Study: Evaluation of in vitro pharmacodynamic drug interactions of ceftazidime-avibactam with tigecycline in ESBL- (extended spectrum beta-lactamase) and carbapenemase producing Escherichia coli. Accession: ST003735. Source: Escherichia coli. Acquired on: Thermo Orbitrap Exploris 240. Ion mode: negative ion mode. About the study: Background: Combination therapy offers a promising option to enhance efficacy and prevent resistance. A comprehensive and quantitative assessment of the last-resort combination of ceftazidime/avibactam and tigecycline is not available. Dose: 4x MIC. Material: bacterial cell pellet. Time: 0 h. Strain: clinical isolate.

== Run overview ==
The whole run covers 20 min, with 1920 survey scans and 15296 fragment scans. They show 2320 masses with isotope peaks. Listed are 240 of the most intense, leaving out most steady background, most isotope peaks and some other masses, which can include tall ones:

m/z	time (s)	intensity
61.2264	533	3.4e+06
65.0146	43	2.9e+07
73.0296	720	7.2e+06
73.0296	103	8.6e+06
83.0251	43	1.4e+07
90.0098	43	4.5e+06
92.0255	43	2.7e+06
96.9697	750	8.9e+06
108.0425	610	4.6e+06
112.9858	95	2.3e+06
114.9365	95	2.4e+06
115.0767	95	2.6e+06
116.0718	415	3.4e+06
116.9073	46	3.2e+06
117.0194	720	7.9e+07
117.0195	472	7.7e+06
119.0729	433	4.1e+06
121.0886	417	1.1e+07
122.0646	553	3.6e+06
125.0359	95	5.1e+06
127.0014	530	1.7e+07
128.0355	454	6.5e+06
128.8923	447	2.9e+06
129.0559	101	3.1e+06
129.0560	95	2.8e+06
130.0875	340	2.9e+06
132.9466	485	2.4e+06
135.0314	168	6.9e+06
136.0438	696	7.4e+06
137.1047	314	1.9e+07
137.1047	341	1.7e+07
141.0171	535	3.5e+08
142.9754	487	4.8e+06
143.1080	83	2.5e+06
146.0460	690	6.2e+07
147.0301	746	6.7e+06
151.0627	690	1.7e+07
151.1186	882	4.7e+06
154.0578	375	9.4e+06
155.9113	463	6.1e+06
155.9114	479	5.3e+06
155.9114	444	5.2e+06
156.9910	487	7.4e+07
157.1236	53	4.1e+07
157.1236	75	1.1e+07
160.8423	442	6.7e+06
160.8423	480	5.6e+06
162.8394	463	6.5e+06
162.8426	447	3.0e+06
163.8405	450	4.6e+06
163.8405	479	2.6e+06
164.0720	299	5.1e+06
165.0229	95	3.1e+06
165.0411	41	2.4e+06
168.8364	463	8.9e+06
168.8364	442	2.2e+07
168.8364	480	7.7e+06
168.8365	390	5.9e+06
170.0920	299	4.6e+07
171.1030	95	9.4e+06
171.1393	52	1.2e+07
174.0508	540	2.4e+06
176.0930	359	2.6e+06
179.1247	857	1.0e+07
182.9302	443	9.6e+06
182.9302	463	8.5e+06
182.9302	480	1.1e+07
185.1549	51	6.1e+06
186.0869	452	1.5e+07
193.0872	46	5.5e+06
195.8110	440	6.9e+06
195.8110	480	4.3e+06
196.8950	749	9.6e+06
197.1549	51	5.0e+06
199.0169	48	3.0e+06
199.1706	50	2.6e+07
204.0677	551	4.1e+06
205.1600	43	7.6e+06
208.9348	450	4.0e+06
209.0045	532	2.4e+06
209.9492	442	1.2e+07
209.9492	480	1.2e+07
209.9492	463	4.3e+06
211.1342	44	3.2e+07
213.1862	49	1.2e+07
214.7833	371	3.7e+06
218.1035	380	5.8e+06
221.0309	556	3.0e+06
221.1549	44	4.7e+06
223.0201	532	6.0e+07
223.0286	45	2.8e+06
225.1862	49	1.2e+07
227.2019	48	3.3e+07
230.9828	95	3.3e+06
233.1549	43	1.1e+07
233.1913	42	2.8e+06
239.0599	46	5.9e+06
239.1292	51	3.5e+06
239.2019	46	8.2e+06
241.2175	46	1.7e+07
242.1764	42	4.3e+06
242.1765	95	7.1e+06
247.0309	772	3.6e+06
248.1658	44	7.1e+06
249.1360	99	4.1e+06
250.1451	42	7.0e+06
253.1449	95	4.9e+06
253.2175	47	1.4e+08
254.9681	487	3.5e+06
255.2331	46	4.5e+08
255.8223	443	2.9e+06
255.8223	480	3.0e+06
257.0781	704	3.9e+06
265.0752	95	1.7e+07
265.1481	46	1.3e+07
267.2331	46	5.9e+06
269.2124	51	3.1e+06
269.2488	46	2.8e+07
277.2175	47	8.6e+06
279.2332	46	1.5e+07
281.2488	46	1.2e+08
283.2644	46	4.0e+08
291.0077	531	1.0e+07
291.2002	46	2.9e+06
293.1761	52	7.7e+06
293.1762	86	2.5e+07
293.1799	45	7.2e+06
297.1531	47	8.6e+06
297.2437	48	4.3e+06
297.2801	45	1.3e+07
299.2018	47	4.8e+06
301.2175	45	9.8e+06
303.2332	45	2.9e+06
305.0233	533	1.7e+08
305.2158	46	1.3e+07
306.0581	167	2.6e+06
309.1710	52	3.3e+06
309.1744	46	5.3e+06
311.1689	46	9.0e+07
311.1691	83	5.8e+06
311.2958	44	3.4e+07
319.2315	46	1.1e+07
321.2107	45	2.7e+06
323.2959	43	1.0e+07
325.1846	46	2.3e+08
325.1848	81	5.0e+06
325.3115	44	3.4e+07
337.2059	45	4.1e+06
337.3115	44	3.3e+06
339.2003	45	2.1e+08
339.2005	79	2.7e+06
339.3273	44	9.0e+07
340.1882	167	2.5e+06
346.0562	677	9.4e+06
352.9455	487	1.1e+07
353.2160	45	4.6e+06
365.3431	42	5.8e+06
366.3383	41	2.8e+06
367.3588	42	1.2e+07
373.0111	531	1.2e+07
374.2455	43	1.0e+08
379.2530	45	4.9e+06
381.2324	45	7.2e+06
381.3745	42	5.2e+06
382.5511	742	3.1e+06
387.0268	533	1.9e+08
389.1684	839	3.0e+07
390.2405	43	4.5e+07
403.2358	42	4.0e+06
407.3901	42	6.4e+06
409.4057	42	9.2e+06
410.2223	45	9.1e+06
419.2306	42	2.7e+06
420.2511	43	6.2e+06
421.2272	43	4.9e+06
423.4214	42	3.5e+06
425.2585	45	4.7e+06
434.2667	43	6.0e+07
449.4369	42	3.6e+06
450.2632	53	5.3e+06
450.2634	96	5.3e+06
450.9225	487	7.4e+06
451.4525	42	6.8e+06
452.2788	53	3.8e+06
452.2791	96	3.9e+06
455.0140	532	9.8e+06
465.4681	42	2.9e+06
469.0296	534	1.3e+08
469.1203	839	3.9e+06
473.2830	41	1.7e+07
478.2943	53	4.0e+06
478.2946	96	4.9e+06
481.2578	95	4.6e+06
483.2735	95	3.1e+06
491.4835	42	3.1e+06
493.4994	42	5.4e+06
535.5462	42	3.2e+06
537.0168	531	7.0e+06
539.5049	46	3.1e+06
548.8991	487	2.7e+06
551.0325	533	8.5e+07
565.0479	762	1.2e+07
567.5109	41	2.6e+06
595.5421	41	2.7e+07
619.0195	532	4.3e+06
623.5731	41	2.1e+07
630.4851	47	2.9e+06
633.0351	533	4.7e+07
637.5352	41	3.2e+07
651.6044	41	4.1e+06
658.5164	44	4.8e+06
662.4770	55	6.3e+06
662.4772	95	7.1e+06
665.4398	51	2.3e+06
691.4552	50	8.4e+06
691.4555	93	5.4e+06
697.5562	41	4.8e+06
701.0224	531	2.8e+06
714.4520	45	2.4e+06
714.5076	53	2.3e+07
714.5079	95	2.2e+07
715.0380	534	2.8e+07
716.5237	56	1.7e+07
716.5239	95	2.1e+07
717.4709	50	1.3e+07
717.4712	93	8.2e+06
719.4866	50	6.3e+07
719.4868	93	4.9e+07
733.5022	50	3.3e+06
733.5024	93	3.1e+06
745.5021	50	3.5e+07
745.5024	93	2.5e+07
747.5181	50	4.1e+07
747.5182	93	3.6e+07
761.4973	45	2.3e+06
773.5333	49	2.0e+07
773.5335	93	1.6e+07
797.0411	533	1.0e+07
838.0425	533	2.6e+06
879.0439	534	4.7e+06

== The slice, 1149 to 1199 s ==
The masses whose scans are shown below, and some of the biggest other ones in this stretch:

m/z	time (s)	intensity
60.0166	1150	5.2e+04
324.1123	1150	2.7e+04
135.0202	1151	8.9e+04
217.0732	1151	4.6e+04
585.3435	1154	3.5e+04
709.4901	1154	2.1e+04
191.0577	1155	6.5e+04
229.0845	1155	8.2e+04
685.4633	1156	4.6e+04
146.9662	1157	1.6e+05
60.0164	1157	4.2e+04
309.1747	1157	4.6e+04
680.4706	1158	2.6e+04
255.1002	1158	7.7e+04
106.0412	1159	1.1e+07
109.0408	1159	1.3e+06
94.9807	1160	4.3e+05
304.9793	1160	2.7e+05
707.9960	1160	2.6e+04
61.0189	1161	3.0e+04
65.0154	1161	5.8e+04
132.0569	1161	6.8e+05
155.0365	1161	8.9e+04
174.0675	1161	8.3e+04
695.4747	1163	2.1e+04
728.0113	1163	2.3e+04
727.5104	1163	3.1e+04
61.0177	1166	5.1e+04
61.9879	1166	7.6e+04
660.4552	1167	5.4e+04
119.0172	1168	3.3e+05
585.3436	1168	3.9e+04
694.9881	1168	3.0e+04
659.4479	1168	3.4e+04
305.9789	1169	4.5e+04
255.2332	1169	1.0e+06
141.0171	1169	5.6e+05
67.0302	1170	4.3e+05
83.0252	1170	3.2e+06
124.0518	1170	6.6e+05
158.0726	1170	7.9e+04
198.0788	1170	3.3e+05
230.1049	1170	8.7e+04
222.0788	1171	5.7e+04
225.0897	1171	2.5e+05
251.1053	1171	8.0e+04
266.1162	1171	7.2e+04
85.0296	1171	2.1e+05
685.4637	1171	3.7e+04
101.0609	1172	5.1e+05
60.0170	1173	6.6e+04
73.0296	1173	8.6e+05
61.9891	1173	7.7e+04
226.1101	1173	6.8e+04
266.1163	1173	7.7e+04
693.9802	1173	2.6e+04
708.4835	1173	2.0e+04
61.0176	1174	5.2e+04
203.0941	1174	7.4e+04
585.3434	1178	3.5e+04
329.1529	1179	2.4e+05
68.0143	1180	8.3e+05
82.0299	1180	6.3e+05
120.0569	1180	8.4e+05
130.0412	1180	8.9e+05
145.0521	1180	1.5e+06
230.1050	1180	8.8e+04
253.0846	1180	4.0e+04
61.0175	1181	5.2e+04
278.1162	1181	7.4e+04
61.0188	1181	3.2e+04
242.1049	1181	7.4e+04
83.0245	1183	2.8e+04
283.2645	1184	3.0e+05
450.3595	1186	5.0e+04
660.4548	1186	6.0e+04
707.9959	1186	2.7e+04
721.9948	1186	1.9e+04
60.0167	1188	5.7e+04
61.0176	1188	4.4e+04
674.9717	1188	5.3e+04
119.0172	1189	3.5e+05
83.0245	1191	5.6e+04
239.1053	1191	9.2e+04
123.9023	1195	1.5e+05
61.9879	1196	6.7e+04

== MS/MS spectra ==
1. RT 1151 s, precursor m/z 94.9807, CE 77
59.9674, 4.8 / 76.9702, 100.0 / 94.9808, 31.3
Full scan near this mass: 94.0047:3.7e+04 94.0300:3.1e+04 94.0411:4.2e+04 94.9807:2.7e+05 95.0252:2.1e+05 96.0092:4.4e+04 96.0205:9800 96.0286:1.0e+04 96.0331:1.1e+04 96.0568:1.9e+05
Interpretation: Ion formula CH3O3S-; adduct and structure open. This scan alone may not settle the call.
Annotated peaks:
  76.9702 CHO2S- (loss of H2O)
  94.9808 CH3O3S- (precursor)
Structure candidates for CH4O3S [M-H]-, most likely first:
  C=S(=O)(O)O, p=0.14
  Methanesulfonic acid, CS(=O)(=O)O, p=0.06
  hydroxymethanesulfinic acid, O=S(O)CO, p=0.04
  something else, p=0.76

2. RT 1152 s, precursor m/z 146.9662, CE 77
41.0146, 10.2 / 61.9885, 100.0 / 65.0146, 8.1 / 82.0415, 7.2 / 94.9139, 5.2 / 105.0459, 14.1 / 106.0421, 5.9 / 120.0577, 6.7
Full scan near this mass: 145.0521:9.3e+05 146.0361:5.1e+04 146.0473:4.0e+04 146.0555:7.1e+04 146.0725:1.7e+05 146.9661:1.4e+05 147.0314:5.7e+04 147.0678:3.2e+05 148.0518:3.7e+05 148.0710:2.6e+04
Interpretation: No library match. No formula scored well. The spectrum may be mixed.

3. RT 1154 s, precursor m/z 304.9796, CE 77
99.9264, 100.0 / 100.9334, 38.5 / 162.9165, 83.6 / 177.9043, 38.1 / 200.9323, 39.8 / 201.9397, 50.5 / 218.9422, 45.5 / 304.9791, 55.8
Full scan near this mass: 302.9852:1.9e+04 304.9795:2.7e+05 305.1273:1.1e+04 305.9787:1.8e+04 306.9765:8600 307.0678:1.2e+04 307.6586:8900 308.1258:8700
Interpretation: Likely inorganic or metal-containing ion.

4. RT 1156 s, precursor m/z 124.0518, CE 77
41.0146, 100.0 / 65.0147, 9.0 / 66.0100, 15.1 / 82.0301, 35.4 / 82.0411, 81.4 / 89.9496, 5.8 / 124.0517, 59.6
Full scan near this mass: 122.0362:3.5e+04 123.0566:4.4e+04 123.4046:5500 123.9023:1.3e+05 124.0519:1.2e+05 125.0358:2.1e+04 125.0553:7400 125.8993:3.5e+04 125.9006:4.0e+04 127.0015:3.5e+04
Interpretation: Ion formula C5H6N3O-; adduct and structure open.
Annotated peaks:
  65.0147 C3HN2- (loss of C2H5NO)
  82.0301 C4H4NO- (loss of CH2N2)
  82.0411 C3H4N3- (loss of C2H2O)
  124.0517 C5H6N3O- (precursor)

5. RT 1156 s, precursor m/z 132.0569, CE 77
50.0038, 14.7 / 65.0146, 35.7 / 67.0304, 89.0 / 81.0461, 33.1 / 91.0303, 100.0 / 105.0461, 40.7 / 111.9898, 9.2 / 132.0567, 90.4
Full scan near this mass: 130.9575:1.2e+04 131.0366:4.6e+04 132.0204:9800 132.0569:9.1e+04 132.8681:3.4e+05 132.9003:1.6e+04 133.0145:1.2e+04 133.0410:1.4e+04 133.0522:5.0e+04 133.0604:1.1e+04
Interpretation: Ion formula C7H6N3-; adduct and structure open.
Annotated peaks:
  50.0038 C3N- (loss of C4H6N2)
  65.0146 C3HN2- (loss of C4H5N)
  67.0304 C3H3N2- (loss of C4H3N)
  91.0303 C5H3N2- (loss of C2H3N)
  105.0461 C6H5N2- (loss of HCN)
  132.0567 C7H6N3- (precursor)

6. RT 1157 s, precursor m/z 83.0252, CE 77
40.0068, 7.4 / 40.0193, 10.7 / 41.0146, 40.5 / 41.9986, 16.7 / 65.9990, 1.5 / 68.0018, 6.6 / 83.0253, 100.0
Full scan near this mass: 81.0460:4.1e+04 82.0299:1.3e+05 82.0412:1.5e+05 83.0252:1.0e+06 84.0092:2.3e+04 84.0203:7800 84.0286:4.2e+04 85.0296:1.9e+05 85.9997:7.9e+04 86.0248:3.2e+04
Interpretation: Ion formula C3H3N2O-; adduct and structure open.
Annotated peaks:
  40.0193 C2H2N- (loss of HNCO)
  41.9986 CNO- (loss of C2H3N)
  68.0018 C2N2O-•
  83.0253 C3H3N2O- (precursor)

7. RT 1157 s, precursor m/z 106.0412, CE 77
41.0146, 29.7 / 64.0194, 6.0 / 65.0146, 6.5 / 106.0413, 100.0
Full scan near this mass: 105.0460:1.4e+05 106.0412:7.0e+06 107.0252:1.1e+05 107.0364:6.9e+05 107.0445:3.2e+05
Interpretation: Ion formula C5H4N3-; adduct and structure open.
Annotated peaks:
  64.0194 C4H2N- (loss of CH2N2)
  65.0146 C3HN2- (loss of C2H3N)
  106.0413 C5H4N3- (precursor)

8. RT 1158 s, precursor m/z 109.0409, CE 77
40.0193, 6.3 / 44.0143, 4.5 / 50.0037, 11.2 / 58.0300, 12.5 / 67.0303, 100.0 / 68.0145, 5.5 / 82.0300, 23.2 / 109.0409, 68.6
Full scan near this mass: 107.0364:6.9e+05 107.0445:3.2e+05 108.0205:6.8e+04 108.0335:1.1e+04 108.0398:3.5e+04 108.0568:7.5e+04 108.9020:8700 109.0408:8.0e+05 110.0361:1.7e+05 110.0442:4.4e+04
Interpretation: Likely formula C5H6N2O ([M-H]-, ion C5H5N2O-).
Annotated peaks:
  40.0193 C2H2N- (loss of C3H3NO)
  44.0143 CH2NO- (loss of C4H3N)
  50.0037 C3N- (loss of C2H5NO)
  67.0303 C3H3N2- (loss of C2H2O)
  68.0145 C3H2NO- (loss of C2H3N)
  82.0300 C4H4NO- (loss of HCN)
  109.0409 C5H5N2O- (precursor)
Structure candidates for C5H6N2O [M-H]-, most likely first:
  N-[(Z)-2-cyanoethenyl]acetamide, CC(=O)NC=CC#N, p=0.29
  N-(1-cyanoethenyl)acetamide, C=C(C#N)NC(C)=O, p=0.08
  something else, p=0.63

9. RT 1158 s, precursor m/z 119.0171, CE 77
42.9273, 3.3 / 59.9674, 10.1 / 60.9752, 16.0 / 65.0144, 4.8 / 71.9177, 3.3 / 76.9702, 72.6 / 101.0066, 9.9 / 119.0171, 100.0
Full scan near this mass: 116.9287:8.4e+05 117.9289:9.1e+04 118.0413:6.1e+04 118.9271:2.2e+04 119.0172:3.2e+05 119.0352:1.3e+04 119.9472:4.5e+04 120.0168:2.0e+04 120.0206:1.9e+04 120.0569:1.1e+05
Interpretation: Tentative composition C4H7O2S-. Class: Sulfonyls.
Annotated peaks:
  60.9752 CHOS- (loss of C3H6O)
  76.9702 CHO2S- (loss of C3H6)
  101.0066 C4H5OS- (loss of H2O)
  119.0171 C4H7O2S- (precursor)

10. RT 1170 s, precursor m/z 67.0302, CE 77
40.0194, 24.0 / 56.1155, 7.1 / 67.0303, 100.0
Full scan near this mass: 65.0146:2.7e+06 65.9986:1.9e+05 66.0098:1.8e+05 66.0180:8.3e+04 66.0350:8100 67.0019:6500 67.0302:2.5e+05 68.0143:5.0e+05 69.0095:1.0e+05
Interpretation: Ion formula C3H3N2-; adduct and structure open. This scan alone may not settle the call.
Annotated peaks:
  40.0194 C2H2N- (loss of HCN)
  67.0303 C3H3N2- (precursor)

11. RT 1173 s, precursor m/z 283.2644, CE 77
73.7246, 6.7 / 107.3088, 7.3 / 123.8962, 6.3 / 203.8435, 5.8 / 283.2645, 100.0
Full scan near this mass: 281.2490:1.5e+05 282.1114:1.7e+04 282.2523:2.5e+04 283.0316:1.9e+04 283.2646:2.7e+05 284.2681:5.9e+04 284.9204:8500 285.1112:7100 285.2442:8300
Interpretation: Tentative composition C18H35O2-. This scan alone may not settle the call.

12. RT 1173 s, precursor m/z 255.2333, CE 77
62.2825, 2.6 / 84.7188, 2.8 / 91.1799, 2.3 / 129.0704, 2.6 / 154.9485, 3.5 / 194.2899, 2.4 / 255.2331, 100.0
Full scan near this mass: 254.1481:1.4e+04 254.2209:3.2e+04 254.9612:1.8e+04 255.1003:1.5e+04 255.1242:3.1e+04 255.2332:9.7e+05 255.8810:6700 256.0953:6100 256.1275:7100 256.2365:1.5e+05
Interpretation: Ion formula C16H31O2-; adduct and structure open. This scan alone may not settle the call.

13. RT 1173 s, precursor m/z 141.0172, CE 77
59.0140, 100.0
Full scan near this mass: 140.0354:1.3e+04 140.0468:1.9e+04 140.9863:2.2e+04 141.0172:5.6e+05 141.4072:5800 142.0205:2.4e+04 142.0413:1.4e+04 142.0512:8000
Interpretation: Tentative composition C4H6NaO4-. This ion alone may not settle the call.
Annotated peaks:
  59.0140 C2H3O2- (loss of C2H3NaO2)

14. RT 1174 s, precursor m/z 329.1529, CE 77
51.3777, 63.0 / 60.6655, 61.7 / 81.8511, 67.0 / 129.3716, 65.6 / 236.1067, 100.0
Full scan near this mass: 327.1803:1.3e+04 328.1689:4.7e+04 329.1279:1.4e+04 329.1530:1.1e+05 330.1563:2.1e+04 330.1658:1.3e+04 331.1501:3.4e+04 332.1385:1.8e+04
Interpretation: Ion formula C17H26ClO4-; adduct and structure open. This ion alone may not settle the call. Some main peaks are unassigned, so the spectrum may be mixed.

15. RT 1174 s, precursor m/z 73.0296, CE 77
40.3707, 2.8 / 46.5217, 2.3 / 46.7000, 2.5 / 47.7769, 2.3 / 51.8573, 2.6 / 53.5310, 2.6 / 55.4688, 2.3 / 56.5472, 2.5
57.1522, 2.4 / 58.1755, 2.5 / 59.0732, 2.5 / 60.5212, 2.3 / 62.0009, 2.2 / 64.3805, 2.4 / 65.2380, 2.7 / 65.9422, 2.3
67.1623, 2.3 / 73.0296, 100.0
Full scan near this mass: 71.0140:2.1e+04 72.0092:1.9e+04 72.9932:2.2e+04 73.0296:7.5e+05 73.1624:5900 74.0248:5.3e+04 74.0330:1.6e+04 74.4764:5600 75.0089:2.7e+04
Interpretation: Tentative composition C3H5O2-.

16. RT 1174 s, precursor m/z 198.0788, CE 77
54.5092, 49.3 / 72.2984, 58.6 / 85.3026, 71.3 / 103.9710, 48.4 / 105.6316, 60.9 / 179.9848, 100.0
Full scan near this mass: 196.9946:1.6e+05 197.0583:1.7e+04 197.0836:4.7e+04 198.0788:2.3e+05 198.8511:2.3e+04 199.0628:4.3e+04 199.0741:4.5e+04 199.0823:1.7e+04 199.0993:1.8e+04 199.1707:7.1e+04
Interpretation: Ion formula C10H8N5-; adduct and structure open. This scan alone may not settle the call. Some main peaks are unassigned, so the spectrum may be mixed.

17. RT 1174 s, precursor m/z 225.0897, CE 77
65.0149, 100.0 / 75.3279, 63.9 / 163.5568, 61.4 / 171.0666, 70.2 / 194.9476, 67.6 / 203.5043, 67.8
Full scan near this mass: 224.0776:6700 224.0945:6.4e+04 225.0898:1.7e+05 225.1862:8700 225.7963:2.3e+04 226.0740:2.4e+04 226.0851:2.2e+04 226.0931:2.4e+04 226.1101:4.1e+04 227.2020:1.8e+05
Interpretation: Tentative composition C11H9N6-. This scan alone may not settle the call. Some main peaks are unassigned, so the spectrum may be mixed.

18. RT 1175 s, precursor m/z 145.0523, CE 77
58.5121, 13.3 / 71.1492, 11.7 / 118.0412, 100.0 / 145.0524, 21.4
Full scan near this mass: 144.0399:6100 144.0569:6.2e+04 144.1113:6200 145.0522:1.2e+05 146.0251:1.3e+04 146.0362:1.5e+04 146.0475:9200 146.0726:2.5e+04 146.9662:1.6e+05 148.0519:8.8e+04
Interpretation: Ion formula C7H5N4-; adduct and structure open. This scan alone may not settle the call.
Annotated peaks:
  118.0412 C6H4N3- (loss of HCN)
  145.0524 C7H5N4- (precursor)

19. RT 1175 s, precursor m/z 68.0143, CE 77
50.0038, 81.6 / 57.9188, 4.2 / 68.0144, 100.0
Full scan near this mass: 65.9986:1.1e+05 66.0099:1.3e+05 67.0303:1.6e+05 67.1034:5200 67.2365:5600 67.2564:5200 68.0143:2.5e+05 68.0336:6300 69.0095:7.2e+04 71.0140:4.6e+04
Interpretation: Likely formula C3H3NO ([M-H]-, ion C3H2NO-). This scan alone may not settle the call.
Annotated peaks:
  50.0038 C3N- (loss of H2O)
  68.0144 C3H2NO- (precursor)

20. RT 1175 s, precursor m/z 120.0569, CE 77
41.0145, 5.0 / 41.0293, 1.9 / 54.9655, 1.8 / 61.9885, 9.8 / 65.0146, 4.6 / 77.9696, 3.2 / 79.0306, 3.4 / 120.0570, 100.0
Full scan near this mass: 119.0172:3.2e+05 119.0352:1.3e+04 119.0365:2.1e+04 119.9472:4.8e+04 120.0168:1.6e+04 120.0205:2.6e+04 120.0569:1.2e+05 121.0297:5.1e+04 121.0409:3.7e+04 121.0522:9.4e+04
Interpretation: Ion formula C6H6N3-; adduct and structure open.

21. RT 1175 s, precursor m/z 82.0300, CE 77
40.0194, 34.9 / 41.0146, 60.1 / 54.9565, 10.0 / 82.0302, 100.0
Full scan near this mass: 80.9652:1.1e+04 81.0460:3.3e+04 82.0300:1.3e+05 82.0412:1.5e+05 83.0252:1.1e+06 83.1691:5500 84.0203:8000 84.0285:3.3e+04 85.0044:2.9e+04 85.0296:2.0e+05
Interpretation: Tentative composition C4H4NO-. This scan alone may not settle the call. The spectrum may be mixed.

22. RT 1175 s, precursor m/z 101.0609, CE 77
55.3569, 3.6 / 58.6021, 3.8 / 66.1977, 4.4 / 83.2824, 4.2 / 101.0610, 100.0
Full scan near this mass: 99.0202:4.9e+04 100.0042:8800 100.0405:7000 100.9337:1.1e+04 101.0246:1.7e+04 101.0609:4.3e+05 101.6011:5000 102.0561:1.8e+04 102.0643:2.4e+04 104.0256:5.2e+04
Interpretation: Ion formula C5H9O2-; adduct and structure open. This scan alone may not settle the call.

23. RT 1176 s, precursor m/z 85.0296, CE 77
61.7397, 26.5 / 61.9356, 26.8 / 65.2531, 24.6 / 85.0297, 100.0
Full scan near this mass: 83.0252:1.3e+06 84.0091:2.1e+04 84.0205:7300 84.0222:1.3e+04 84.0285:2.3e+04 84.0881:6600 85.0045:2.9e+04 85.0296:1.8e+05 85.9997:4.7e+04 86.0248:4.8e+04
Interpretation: Ion formula C4H5O2-; adduct and structure open. This scan alone may not settle the call.

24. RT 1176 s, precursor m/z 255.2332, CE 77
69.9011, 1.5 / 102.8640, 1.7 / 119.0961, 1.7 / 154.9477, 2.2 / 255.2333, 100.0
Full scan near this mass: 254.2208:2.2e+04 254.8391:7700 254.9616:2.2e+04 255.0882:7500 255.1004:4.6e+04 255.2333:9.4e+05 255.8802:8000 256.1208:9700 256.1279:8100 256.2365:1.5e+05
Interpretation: Ion formula C16H31O2-; adduct and structure open.

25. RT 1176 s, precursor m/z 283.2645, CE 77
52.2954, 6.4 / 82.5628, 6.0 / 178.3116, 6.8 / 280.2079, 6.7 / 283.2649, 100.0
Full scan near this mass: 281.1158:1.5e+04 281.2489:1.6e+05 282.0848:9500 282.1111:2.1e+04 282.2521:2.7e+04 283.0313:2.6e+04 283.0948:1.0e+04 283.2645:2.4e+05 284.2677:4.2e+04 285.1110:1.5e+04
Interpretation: Ion formula C18H35O2-; adduct and structure open. This scan alone may not settle the call.

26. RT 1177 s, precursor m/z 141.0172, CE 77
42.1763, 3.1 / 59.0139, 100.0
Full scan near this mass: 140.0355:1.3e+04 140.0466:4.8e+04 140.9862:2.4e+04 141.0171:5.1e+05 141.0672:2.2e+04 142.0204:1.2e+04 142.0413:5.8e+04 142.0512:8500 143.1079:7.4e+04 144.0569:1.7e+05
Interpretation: Tentative composition C4H6NaO4-. This ion alone may not settle the call.
Annotated peaks:
  59.0139 C2H3O2- (loss of C2H3NaO2)

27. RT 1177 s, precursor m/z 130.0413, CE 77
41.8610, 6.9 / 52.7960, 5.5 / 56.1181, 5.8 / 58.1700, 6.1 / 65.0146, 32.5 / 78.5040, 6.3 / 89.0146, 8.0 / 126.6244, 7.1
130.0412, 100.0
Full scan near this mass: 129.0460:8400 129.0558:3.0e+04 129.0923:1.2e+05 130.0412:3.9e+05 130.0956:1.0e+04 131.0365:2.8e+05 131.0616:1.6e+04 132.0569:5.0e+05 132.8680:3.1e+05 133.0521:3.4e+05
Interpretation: Likely formula C7H5N3 ([M-H]-, ion C7H4N3-).
Annotated peaks:
  65.0146 C3HN2- (loss of C4H3N)
  130.0412 C7H4N3- (precursor)
Structure candidates for C7H5N3 [M-H]-, most likely first:
  2-methylprop-1-ene-1,1,3-tricarbonitrile, CC(CC#N)=C(C#N)C#N, p=0.15
  2-(1,3-dihydropyrrol-2-ylidene)propanedinitrile, N#CC(C#N)=C1CC=CN1, p=0.04
  Cc1[nH]c(C#N)cc1C#N (in silico), p=0.03
  (4-iminocyclohexa-2,5-dien-1-ylidene)cyanamide, N#CN=C1C=CC(=N)C=C1, p=0.03
  something else, p=0.75

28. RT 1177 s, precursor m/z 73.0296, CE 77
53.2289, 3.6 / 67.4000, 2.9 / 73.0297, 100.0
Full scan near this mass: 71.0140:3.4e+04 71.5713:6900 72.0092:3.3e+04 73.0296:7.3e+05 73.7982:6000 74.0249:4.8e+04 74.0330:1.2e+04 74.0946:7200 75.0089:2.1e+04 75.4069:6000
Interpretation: Ion formula C3H5O2-; adduct and structure open. This scan alone may not settle the call.

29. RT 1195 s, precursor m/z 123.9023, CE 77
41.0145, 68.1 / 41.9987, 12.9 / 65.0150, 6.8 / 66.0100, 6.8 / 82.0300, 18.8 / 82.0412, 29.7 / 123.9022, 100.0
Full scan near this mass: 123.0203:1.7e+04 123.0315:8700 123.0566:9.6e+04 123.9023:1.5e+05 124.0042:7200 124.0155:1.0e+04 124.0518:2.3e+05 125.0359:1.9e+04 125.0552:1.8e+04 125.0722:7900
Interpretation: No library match. No formula scored well. The spectrum may be mixed.

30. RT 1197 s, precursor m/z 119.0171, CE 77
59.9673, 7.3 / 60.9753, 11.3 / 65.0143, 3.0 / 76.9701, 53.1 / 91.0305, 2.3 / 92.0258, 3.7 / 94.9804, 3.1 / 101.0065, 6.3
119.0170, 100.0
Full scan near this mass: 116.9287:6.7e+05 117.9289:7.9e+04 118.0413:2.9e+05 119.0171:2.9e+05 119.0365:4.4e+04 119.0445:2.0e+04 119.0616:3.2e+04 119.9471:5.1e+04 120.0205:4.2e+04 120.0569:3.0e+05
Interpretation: Tentative composition C4H7O2S-.
Annotated peaks:
  60.9753 CHOS- (loss of C3H6O)
  76.9701 CHO2S- (loss of C3H6)
  101.0065 C4H5OS- (loss of H2O)
  119.0170 C4H7O2S- (precursor)

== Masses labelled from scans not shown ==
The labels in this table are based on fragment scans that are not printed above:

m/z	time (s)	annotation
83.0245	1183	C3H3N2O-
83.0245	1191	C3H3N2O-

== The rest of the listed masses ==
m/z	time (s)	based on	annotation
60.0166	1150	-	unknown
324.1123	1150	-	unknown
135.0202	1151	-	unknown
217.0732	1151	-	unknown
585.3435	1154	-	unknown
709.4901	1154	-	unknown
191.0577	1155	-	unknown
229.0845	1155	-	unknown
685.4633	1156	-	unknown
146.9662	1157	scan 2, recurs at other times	unknown (perhaps background, or a peak's tail)
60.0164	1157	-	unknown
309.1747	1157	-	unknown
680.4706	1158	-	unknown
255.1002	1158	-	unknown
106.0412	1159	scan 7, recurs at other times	C5H4N3- (perhaps background, or a peak's tail)
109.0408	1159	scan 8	probably C5H6N2O [M-H]-
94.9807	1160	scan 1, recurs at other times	probably CH3O3S- (perhaps background, or a peak's tail)
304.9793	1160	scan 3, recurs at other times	probably an inorganic or metal-containing ion (perhaps background, or a peak's tail)
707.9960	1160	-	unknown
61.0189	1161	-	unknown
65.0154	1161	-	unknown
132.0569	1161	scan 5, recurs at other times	C7H6N3- (perhaps background, or a peak's tail)
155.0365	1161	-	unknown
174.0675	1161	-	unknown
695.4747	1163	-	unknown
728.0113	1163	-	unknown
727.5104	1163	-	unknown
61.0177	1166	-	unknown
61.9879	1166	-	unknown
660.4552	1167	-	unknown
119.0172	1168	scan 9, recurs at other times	tentatively C4H7O2S- (perhaps background, or a peak's tail)
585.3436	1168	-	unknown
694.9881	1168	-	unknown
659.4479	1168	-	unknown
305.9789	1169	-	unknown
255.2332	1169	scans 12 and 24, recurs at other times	probably C16H31O2- (perhaps background, or a peak's tail)
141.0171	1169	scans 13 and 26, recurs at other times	tentatively C4H6NaO4- (perhaps background, or a peak's tail)
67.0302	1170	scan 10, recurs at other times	probably C3H3N2- (perhaps background, or a peak's tail)
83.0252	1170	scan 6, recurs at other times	C3H3N2O- (perhaps background, or a peak's tail)
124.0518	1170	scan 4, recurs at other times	C5H6N3O- (perhaps background, or a peak's tail)
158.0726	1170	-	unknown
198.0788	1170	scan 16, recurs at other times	probably C10H8N5- (the spectrum may be mixed) (perhaps background, or a peak's tail)
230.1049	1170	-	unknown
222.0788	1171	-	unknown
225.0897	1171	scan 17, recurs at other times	tentatively C11H9N6- (the spectrum may be mixed) (perhaps background, or a peak's tail)
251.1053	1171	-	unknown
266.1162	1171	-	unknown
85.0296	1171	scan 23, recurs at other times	probably C4H5O2- (perhaps background, or a peak's tail)
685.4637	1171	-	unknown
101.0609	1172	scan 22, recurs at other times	probably C5H9O2- (perhaps background, or a peak's tail)
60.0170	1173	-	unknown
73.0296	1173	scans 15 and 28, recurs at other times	tentatively C3H5O2- (perhaps background, or a peak's tail)
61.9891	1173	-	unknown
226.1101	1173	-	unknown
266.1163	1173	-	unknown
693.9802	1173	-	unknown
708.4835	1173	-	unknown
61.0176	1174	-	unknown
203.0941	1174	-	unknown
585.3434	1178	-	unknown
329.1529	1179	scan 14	probably C17H26ClO4- (the spectrum may be mixed)
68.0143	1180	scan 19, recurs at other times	probably C3H3NO [M-H]- (perhaps background, or a peak's tail)
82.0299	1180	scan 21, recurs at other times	tentatively C4H4NO- (the spectrum may be mixed) (perhaps background, or a peak's tail)
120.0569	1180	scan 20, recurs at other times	probably C6H6N3- (perhaps background, or a peak's tail)
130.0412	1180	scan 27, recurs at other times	probably C7H5N3 [M-H]- (perhaps background, or a peak's tail)
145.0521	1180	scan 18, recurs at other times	probably C7H5N4- (perhaps background, or a peak's tail)
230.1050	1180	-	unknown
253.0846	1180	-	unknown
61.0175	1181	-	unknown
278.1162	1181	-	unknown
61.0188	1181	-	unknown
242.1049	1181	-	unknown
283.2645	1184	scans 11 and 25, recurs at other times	tentatively C18H35O2- (perhaps background, or a peak's tail)
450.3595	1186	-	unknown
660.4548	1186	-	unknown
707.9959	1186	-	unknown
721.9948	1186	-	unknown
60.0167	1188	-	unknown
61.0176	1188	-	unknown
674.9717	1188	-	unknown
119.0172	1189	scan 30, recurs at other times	tentatively C4H7O2S- (perhaps background, or a peak's tail)
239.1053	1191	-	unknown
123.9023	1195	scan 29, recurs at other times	unknown (perhaps background, or a peak's tail)
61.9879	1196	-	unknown